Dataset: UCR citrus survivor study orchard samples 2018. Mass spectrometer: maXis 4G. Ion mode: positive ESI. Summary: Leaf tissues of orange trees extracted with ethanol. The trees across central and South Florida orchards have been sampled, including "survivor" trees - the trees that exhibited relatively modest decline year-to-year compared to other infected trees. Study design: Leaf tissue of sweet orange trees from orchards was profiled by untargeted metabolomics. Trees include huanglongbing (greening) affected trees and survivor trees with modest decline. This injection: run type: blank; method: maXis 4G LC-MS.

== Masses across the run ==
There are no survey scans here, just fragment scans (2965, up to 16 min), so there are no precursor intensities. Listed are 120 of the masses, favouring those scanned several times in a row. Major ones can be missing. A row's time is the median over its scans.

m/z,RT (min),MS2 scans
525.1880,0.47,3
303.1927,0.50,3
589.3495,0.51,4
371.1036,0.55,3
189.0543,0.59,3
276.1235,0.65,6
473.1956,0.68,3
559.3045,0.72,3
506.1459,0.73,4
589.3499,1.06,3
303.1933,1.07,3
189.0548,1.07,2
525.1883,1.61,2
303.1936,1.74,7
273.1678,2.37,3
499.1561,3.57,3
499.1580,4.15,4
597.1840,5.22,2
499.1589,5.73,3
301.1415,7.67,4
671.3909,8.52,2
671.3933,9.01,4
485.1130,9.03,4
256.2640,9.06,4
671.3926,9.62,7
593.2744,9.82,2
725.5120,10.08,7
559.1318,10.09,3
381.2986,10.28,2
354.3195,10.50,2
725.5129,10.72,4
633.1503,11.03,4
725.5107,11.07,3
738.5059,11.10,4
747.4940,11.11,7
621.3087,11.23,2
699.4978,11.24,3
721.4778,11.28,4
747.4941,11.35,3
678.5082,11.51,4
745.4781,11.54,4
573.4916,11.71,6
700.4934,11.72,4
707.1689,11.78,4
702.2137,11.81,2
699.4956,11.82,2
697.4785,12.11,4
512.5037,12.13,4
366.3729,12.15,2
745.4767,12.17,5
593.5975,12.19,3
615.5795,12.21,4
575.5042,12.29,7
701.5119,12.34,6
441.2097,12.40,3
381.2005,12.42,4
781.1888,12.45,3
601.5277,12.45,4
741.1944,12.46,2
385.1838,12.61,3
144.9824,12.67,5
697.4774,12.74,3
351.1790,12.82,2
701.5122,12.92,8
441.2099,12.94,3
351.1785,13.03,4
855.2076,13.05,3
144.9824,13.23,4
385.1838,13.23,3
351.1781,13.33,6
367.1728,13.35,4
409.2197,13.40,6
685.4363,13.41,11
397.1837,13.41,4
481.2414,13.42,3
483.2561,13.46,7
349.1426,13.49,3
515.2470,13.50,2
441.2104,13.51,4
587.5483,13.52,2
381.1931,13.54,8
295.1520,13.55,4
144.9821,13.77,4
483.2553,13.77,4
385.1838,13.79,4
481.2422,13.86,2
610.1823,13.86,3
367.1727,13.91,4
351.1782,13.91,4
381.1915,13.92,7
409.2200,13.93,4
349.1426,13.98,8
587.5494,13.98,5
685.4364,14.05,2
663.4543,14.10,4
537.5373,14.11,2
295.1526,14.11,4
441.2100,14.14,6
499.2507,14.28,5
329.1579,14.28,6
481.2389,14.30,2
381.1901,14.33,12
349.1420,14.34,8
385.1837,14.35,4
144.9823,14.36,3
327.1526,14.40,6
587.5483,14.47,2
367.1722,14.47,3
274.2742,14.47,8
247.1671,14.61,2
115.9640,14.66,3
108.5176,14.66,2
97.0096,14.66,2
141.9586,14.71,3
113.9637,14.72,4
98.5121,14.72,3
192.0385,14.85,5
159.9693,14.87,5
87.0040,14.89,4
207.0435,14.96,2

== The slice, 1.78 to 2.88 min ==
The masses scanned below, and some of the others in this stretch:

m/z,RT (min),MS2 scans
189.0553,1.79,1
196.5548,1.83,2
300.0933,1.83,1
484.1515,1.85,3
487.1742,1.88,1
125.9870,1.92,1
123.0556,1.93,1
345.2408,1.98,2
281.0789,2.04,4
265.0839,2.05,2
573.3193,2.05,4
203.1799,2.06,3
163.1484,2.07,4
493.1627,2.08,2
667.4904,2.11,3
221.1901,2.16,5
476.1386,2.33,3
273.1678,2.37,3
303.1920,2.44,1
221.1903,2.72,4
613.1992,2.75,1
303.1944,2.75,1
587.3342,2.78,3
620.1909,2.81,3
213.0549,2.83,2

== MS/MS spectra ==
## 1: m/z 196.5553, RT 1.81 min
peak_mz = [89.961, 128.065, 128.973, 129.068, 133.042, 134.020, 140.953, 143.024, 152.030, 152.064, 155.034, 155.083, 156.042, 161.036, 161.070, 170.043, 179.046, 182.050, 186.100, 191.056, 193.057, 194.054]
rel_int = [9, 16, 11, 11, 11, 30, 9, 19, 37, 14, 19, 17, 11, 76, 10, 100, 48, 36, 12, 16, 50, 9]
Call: Unassigned.

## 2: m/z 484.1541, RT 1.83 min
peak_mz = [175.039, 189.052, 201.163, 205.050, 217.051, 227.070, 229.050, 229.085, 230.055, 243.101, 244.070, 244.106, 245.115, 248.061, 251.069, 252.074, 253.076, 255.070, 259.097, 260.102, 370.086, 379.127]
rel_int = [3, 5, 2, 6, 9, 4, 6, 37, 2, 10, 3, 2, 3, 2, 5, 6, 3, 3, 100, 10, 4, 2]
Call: Formula candidates: C24H26N3O6S+ 0.15.

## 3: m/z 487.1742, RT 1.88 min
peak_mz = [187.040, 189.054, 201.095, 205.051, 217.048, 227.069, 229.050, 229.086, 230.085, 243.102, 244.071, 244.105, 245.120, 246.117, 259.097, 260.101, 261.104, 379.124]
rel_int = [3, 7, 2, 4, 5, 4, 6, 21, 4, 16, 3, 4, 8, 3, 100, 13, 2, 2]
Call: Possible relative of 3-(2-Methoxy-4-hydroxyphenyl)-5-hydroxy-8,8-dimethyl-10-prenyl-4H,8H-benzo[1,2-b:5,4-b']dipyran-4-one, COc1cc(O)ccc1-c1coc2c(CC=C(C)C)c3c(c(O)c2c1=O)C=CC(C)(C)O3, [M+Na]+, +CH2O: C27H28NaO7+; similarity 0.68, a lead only.

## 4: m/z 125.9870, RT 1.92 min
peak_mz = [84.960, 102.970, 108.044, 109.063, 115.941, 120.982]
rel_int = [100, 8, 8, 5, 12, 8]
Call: Likely calcium adduct ion: CaC3H4NO2+.

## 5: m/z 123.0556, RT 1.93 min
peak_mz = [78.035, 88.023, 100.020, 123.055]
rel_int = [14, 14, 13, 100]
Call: Tentative composition C6H7N2O+. This scan alone may not settle the call.

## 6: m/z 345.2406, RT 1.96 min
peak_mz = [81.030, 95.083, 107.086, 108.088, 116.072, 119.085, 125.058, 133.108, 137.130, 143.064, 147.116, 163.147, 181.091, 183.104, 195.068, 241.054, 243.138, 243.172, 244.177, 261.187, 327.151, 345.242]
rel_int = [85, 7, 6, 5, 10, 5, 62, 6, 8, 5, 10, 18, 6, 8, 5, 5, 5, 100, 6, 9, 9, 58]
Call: Likely formula C20H34O3 ([M+Na]+, ion C20H34NaO3+).
Annotated peaks:
81.030 C3H6NaO+
107.086 C8H11+
119.085 C9H11+
125.058 C5H10NaO2+
147.116 C11H15+
243.172 C15H24NaO+
345.242 C20H34NaO3+ precursor
Possible structures for C20H34O3 [M+Na]+ (probability):
CC(C)CC(=O)OC1CC2(C)OC(C)(C)C1CC1C(C)CCC12 (0.11)
CC1=CCC2(C)CCC(O)(C(C)C)C2C(OC(=O)CC(C)C)C1 (0.05)
CCC(C)C(=O)OC(C)(C)C12CC3CC(C1)C(C(C)(C)O)(C3)C2 (0.04)
other (0.80)

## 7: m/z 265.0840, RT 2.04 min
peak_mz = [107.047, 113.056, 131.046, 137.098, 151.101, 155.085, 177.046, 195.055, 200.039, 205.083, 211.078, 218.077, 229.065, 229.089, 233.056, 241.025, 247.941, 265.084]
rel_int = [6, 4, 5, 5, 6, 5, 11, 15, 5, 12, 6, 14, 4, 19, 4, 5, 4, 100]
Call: Composition C15H14NaO3+; not identified further. Another ion of the same compound would help confirm this.

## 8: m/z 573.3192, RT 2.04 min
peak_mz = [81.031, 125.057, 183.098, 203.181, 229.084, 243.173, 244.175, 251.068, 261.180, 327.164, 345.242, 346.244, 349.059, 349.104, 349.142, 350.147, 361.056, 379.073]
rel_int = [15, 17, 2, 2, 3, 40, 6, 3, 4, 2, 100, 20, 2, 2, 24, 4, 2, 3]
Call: Tentative composition C34H46NaO6+.
Annotated peaks:
81.031 C3H6NaO+
125.057 C5H10NaO2+
243.173 C17H23O+
345.242 C22H33O3+

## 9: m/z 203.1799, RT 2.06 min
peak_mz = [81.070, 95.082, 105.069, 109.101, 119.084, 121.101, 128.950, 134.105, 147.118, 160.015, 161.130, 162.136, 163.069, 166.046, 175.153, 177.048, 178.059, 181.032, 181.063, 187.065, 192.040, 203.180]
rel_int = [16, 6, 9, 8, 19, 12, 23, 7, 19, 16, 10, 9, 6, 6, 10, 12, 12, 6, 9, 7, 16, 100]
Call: Tentative composition C15H23+.

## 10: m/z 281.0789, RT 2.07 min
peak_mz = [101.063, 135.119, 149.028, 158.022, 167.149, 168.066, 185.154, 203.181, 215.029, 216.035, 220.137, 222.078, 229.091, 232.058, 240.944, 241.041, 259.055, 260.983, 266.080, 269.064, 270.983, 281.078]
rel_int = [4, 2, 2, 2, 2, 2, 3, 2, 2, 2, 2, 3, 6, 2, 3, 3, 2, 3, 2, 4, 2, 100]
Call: Tentative composition C15H14NaO4+. This scan alone may not settle the call.

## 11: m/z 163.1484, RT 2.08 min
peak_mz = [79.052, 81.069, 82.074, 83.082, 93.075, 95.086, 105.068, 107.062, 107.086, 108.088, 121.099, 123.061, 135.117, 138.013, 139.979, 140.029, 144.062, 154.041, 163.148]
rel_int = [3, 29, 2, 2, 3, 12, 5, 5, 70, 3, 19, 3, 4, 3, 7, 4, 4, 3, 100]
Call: Composition C12H19+; not identified further. This scan alone may not settle the call.
Annotated peaks:
81.069 C6H9+ (loss of C6H10)
95.086 C7H11+ (loss of C5H8)
107.086 C8H11+ (loss of C4H8)
135.117 C10H15+ (loss of C2H4)
163.148 C12H19+ precursor

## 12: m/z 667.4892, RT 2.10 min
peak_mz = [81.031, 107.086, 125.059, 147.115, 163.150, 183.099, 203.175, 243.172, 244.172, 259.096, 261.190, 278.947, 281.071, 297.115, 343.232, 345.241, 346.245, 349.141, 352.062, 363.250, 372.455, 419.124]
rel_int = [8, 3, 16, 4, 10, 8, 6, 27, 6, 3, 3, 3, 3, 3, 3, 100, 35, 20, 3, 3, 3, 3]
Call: Tentative composition C40H68NaO6+.
Annotated peaks:
81.031 C3H6NaO+
183.099 C8H16NaO3+
243.172 C15H24NaO+

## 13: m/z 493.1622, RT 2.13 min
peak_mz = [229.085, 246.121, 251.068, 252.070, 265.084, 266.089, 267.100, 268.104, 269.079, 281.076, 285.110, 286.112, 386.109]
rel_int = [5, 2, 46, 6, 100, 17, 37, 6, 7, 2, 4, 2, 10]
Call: Likely formula C29H26O6 ([M+Na]+, ion C29H26NaO6+).
Annotated peaks:
229.085 C14H13O3+
251.068 C14H12NaO3+
267.100 C15H16NaO3+
269.079 C14H14NaO4+

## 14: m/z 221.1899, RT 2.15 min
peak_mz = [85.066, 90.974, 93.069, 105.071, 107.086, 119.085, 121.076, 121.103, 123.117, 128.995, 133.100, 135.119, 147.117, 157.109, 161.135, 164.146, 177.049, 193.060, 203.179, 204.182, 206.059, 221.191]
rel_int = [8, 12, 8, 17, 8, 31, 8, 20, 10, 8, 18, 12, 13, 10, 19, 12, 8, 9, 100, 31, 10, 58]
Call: Composition C15H25O+; not identified further.

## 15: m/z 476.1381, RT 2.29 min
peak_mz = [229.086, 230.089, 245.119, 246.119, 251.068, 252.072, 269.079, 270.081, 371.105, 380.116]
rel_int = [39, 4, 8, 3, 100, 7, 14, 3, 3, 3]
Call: Not annotated.

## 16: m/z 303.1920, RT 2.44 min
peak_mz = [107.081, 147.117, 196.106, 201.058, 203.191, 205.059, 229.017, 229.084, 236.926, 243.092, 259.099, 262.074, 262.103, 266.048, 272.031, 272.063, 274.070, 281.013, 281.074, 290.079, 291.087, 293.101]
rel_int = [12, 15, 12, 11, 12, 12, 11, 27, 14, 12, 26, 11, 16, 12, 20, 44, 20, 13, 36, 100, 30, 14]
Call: By mass alone: 147.117 C11H15+, 107.081 C3H11N2O2+.

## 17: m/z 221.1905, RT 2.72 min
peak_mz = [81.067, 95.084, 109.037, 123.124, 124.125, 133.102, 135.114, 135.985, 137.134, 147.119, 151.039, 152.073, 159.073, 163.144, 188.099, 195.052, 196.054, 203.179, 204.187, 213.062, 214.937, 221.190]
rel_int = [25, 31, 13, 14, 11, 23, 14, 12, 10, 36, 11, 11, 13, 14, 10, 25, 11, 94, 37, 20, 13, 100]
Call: Composition C15H25O+; not identified further.

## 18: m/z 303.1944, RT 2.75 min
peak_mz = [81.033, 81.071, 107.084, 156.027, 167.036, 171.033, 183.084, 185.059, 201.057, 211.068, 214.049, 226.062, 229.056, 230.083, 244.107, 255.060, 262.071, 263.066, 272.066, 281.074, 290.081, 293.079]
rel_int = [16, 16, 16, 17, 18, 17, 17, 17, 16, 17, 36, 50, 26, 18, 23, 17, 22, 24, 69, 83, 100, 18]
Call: Tentative composition C19H27O3+. The call may need more than this one scan. Some main peaks are unassigned, so the spectrum may be mixed.

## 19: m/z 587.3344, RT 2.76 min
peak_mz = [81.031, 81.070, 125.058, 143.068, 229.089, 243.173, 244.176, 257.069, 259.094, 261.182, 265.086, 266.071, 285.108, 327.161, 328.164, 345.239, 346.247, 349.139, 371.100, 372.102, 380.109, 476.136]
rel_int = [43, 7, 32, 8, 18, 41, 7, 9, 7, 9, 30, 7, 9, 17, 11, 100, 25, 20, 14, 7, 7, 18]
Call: Likely formula C35H48O6 ([M+Na]+, ion C35H48NaO6+).
Annotated peaks:
81.031 C3H6NaO+
81.070 C6H9+
125.058 C5H10NaO2+
143.068 C5H12NaO3+
243.173 C17H23O+
259.094 C13H16NaO4+
261.182 C15H26NaO2+
265.086 C17H13O3+
285.108 C15H18NaO4+
328.164 C18H25NaO4+•
345.239 C20H34NaO3+
349.139 C20H22NaO4+

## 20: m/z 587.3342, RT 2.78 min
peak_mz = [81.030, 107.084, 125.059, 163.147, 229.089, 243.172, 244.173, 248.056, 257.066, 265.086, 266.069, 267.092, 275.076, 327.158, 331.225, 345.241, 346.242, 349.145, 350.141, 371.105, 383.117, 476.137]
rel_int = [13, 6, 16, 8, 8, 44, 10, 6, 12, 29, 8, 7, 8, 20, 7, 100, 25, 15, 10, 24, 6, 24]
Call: Likely formula C35H48O6 ([M+Na]+, ion C35H48NaO6+).
Annotated peaks:
81.030 C3H6NaO+
125.059 C7H9O2+
243.172 C15H24NaO+
265.086 C17H13O3+
327.158 C20H23O4+
349.145 C22H21O4+

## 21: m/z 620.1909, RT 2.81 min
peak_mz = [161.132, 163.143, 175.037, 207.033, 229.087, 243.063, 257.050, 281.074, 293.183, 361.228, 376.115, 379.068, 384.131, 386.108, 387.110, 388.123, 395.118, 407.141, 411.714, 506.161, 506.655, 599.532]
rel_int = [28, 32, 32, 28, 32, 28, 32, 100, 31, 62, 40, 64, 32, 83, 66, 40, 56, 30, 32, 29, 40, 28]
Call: By mass alone: 163.143 C7H19N2O2+, 161.132 C12H17+.

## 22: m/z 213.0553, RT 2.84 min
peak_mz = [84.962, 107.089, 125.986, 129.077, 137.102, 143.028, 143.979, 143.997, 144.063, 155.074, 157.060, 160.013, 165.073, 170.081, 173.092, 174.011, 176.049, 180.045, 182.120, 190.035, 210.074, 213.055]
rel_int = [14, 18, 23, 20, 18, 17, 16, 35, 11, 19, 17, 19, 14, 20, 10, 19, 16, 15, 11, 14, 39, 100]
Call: Tentative composition C13H9O3+. Possibly formed in the source. Some main peaks are unassigned, so the spectrum may be mixed.

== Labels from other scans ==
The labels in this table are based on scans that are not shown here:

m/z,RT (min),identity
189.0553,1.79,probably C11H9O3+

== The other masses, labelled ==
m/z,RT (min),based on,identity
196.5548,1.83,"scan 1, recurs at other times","not assigned (perhaps background, or a peak's tail)"
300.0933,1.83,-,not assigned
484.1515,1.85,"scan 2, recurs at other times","not assigned (perhaps background, or a peak's tail)"
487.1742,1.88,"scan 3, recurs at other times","not assigned (perhaps background, or a peak's tail)"
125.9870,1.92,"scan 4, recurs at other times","probably a calcium adduct ion (perhaps background, or a peak's tail)"
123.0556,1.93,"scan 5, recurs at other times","tentatively C6H7N2O+ (perhaps background, or a peak's tail)"
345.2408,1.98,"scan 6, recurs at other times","probably C20H34O3 [M+Na]+ (perhaps background, or a peak's tail)"
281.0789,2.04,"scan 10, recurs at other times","tentatively C15H14NaO4+ (perhaps background, or a peak's tail)"
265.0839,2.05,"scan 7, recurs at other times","probably C15H14NaO3+ (perhaps background, or a peak's tail)"
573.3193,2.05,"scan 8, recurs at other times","tentatively C34H46NaO6+ (perhaps background, or a peak's tail)"
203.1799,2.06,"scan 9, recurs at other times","tentatively C15H23+ (perhaps background, or a peak's tail)"
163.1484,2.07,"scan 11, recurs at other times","probably C12H19+ (perhaps background, or a peak's tail)"
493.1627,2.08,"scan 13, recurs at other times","probably C29H26O6 [M+Na]+ (perhaps background, or a peak's tail)"
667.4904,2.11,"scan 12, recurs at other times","tentatively C40H68NaO6+ (perhaps background, or a peak's tail)"
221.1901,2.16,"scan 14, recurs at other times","probably C15H25O+ (perhaps background, or a peak's tail)"
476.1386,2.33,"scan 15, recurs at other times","not assigned (perhaps background, or a peak's tail)"
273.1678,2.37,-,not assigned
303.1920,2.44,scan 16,not assigned
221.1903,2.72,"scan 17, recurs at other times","probably C15H25O+ (perhaps background, or a peak's tail)"
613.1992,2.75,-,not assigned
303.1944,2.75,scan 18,tentatively C19H27O3+ (the spectrum may be mixed)
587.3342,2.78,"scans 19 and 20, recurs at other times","probably C35H48O6 [M+Na]+ (perhaps background, or a peak's tail)"
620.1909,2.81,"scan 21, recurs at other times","not assigned (perhaps background, or a peak's tail)"
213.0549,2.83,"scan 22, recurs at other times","tentatively C13H9O3+ (the spectrum may be mixed) (perhaps background, or a peak's tail)"